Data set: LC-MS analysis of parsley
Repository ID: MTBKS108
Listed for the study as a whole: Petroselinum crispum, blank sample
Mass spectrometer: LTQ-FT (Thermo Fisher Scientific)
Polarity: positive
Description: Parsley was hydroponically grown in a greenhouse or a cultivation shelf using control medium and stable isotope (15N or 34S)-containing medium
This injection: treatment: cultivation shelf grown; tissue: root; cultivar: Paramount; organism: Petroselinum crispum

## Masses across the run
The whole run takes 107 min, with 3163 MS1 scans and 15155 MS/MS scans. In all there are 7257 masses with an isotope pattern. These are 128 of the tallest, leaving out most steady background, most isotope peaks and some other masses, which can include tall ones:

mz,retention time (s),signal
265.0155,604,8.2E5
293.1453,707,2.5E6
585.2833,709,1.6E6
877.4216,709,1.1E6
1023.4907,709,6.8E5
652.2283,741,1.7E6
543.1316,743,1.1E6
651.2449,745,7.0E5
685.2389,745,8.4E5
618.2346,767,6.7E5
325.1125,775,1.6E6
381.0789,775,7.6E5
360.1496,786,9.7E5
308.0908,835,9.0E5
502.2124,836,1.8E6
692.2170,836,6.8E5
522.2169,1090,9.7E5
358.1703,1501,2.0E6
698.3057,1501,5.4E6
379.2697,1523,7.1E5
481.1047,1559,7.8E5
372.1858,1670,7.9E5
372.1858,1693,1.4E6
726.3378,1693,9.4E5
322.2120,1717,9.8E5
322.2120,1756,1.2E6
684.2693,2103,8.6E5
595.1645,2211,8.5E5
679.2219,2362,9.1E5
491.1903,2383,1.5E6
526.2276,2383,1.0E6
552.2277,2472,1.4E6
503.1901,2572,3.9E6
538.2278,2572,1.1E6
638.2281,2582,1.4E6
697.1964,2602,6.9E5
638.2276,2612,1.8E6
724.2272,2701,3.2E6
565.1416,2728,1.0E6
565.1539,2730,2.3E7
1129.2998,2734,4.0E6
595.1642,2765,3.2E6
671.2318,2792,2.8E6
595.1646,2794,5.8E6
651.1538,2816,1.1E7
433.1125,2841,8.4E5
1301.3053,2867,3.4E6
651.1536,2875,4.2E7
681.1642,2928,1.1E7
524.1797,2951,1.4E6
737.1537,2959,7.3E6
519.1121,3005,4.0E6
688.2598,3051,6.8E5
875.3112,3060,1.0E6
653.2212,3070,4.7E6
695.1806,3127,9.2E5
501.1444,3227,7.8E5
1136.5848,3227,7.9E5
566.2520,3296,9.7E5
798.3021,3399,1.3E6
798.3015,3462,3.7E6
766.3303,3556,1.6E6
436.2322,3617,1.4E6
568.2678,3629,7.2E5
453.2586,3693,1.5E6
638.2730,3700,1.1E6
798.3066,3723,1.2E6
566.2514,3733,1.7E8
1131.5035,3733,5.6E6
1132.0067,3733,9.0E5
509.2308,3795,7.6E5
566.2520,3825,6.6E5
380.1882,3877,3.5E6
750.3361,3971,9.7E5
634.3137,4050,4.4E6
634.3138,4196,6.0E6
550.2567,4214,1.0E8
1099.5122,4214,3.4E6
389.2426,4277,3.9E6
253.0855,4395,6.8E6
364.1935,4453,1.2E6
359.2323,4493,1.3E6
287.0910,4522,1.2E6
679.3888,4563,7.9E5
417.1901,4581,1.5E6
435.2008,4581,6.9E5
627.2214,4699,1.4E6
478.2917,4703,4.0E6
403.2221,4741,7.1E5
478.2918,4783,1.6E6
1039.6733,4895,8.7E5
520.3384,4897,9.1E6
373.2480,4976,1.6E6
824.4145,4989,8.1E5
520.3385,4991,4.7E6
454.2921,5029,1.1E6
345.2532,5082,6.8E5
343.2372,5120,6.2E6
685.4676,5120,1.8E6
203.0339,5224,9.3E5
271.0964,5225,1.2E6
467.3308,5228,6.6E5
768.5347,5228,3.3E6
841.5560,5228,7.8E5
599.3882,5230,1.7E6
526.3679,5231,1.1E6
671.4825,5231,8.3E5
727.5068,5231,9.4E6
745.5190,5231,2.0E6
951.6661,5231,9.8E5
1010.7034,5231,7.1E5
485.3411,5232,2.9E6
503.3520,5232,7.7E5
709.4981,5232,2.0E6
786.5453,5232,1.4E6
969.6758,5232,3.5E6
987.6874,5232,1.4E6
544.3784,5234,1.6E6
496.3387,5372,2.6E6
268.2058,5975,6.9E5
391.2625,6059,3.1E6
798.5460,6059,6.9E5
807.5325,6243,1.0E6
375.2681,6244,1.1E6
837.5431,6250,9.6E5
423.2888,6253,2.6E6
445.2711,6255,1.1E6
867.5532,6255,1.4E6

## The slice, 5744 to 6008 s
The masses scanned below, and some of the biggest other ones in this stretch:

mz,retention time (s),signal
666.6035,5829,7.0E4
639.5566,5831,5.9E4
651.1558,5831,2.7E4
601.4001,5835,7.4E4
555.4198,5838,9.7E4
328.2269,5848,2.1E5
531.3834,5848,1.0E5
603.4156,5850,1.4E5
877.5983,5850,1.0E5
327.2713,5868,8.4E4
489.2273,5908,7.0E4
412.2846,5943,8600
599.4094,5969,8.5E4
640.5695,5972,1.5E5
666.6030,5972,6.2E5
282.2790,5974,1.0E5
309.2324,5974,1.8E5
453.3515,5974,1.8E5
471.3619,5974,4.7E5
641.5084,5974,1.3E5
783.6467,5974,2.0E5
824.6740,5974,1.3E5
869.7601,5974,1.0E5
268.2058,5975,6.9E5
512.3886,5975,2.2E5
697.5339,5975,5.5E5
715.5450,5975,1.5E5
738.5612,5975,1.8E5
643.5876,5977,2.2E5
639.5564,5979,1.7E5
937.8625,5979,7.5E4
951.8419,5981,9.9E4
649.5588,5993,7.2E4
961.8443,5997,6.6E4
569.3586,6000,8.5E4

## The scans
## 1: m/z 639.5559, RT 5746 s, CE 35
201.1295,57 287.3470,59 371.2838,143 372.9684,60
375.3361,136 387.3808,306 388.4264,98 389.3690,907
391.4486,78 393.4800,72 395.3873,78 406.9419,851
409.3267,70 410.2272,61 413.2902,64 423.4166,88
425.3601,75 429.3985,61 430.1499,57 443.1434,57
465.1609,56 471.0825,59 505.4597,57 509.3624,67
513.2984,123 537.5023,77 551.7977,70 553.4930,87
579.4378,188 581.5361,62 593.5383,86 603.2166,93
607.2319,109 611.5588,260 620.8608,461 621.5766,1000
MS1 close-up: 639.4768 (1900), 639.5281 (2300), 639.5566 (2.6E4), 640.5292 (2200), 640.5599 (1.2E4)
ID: Tentative composition C39H75O6+. This scan alone may not settle the call. Much of the strong signal is not assigned to this ion.

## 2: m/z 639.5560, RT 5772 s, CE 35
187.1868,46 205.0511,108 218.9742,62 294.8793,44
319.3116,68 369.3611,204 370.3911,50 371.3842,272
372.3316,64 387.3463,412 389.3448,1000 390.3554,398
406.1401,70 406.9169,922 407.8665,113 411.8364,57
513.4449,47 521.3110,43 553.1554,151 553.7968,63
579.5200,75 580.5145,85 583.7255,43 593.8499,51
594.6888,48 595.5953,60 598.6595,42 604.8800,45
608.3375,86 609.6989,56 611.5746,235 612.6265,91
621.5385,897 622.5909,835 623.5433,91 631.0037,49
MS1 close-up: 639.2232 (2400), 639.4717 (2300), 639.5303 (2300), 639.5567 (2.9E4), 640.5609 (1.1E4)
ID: Tentative composition C39H75O6+. This scan alone may not settle the call. Much of the strong signal is not assigned to this ion.

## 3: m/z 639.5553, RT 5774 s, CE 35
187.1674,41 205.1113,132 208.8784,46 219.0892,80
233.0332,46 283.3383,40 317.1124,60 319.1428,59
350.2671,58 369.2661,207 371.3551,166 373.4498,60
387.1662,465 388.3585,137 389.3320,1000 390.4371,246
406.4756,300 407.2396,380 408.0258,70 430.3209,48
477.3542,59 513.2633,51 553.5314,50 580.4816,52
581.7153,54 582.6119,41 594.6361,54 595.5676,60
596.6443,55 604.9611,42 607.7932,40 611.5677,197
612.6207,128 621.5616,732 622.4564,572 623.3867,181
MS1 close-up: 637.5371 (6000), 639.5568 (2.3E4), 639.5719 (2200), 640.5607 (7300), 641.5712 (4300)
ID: Tentative composition C39H75O6+. This scan alone may not settle the call. Much of the strong signal is not assigned to this ion.

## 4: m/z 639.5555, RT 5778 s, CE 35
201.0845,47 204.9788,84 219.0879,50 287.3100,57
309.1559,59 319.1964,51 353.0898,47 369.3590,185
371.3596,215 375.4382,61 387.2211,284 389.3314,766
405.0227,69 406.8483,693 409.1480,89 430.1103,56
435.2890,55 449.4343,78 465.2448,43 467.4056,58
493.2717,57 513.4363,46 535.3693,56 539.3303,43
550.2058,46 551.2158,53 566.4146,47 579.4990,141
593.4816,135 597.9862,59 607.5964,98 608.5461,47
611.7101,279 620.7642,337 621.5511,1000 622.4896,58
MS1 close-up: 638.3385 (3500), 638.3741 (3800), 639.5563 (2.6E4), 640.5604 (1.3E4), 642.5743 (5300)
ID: Tentative composition C39H75O6+. This scan alone may not settle the call. Much of the strong signal is not assigned to this ion.

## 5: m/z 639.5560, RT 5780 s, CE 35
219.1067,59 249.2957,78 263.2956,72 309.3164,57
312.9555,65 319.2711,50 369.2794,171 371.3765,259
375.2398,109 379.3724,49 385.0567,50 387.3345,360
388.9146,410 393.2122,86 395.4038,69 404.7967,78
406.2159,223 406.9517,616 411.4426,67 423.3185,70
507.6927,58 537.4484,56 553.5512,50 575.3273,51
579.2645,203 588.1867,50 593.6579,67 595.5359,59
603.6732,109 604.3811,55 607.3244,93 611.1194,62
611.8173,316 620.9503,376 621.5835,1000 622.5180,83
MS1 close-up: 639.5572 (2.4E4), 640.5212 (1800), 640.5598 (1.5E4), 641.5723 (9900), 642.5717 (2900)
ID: Tentative composition C39H75O6+. This scan alone may not settle the call. Much of the strong signal is not assigned to this ion.

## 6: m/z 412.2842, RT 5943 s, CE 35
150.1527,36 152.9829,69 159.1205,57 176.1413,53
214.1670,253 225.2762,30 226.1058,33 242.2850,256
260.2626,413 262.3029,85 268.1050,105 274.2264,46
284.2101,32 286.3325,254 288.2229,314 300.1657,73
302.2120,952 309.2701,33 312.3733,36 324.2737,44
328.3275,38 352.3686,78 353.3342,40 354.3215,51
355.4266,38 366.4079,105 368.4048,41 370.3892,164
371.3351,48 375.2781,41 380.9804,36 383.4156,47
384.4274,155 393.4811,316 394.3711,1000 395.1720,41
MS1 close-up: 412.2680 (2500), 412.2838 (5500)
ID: Tentative composition C26H38NO3+. Much of the strong signal is not assigned to this ion.

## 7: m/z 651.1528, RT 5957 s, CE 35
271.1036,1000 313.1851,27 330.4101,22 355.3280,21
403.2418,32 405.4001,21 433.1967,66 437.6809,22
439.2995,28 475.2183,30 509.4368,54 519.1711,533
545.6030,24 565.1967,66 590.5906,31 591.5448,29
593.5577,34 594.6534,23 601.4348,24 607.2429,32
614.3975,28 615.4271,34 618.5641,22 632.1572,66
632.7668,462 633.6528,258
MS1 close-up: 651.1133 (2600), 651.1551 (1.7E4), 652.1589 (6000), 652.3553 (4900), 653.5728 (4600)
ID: Tentative composition C27H32NaO17+.

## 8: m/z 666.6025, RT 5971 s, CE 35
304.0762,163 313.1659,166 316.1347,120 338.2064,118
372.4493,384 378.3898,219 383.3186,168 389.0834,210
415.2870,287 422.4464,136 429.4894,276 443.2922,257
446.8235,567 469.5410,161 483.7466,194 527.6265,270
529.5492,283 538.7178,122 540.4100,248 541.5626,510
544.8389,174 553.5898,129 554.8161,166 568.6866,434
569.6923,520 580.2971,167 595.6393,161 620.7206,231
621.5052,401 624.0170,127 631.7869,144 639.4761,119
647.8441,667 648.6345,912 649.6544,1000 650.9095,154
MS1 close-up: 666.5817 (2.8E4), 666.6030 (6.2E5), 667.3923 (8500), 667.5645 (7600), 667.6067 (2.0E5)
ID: Tentative composition C41H80NO5+. This scan alone may not settle the call. Much of the strong signal is not assigned to this ion.

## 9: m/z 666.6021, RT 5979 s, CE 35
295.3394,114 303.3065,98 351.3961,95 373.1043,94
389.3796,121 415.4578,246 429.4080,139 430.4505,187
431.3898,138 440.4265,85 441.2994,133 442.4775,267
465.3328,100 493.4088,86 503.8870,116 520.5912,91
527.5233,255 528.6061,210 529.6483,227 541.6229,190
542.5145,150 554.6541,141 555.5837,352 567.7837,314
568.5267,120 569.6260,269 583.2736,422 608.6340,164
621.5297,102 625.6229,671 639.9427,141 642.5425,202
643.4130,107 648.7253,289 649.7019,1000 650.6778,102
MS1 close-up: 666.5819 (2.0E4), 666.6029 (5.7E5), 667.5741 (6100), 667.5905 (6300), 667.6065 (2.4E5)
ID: Tentative composition C41H80NO5+. This scan alone may not settle the call. Much of the strong signal is not assigned to this ion.

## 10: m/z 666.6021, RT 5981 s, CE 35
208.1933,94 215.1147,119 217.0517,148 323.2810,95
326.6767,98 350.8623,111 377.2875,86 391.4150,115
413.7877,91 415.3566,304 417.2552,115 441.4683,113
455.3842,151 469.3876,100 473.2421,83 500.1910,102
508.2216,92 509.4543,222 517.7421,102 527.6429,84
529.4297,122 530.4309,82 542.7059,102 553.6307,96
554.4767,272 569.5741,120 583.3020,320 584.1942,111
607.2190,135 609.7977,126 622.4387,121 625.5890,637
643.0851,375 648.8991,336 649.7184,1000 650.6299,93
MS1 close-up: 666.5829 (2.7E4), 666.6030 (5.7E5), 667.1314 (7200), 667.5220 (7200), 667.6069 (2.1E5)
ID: Tentative composition C41H80NO5+. This scan alone may not settle the call. Much of the strong signal is not assigned to this ion.

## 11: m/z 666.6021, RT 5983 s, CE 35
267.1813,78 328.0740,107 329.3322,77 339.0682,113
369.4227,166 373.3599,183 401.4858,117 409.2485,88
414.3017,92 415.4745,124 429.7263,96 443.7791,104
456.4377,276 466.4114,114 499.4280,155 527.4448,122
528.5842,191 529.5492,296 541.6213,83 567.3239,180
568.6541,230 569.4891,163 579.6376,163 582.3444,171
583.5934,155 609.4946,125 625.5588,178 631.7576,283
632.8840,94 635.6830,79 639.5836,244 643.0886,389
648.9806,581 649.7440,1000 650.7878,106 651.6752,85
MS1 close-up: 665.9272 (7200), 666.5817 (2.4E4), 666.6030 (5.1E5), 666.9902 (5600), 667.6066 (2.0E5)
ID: Tentative composition C41H80NO5+. This scan alone may not settle the call. Much of the strong signal is not assigned to this ion.

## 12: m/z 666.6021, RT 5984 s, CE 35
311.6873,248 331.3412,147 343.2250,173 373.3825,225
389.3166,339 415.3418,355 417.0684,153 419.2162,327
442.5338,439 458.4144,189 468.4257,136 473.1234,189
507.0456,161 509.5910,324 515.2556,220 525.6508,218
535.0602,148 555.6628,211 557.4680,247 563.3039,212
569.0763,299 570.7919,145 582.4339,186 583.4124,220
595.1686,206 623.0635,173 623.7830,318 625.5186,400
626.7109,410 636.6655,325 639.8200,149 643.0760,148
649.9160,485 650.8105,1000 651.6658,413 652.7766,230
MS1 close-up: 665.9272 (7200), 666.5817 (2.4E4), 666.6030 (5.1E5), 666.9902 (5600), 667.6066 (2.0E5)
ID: Tentative composition C41H80NO5+. This scan alone may not settle the call. Much of the strong signal is not assigned to this ion.

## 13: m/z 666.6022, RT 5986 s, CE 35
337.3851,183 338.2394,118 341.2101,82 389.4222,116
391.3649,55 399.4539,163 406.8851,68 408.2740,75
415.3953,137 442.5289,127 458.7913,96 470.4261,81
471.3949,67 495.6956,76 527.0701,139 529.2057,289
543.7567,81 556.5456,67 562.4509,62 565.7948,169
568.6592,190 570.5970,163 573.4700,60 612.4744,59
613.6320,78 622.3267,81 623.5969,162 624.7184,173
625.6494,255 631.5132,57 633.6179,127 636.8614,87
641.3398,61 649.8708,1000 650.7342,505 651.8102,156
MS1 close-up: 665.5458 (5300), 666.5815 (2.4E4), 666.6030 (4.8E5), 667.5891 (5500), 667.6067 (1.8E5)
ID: Tentative composition C41H80NO5+. This scan alone may not settle the call. Much of the strong signal is not assigned to this ion.

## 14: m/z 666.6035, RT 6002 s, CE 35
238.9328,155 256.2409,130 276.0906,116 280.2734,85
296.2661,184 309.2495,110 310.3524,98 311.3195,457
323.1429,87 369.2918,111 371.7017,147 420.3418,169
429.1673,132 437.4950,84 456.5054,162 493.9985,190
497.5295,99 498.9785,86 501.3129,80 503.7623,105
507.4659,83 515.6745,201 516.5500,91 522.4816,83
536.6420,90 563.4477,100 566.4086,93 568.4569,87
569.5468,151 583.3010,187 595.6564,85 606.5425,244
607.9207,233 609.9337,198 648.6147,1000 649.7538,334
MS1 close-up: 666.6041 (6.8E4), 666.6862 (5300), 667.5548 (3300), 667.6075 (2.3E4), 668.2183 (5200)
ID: Tentative composition C41H80NO5+. This scan alone may not settle the call. Much of the strong signal is not assigned to this ion.

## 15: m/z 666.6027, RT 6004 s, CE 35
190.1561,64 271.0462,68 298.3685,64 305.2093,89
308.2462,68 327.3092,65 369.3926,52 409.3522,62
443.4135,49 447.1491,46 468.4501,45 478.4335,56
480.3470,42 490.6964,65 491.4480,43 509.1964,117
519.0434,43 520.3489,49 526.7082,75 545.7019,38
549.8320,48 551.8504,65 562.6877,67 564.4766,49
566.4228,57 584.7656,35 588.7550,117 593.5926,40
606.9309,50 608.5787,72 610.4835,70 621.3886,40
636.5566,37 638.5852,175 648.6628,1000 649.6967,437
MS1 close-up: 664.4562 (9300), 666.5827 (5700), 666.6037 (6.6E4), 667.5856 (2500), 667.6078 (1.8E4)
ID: Tentative composition C41H80NO5+. This scan alone may not settle the call. Much of the strong signal is not assigned to this ion.

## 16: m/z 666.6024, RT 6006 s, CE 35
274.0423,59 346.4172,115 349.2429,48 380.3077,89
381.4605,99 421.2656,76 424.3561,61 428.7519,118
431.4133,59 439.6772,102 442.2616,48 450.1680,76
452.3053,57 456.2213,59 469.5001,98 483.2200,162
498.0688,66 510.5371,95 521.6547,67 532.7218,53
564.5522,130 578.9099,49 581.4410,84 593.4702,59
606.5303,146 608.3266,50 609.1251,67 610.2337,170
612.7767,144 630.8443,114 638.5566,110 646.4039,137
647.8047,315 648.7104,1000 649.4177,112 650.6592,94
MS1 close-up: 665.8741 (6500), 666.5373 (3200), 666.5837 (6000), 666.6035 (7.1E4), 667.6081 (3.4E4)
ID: Tentative composition C41H80NO5+. This scan alone may not settle the call. Much of the strong signal is not assigned to this ion.

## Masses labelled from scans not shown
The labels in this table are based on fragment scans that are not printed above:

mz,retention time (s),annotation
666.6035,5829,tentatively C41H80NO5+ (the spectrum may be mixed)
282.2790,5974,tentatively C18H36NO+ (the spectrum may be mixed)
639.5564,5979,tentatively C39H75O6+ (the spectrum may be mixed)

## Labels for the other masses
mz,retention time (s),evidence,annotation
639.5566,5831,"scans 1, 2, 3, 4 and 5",tentatively C39H75O6+ (the spectrum may be mixed)
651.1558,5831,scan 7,tentatively C27H32NaO17+
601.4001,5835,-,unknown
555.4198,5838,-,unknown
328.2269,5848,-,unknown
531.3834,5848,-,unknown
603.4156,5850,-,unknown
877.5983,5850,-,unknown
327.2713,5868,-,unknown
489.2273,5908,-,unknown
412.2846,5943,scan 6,tentatively C26H38NO3+ (the spectrum may be mixed)
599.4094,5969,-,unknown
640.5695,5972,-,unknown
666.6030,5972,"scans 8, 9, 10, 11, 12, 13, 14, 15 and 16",tentatively C41H80NO5+ (the spectrum may be mixed)
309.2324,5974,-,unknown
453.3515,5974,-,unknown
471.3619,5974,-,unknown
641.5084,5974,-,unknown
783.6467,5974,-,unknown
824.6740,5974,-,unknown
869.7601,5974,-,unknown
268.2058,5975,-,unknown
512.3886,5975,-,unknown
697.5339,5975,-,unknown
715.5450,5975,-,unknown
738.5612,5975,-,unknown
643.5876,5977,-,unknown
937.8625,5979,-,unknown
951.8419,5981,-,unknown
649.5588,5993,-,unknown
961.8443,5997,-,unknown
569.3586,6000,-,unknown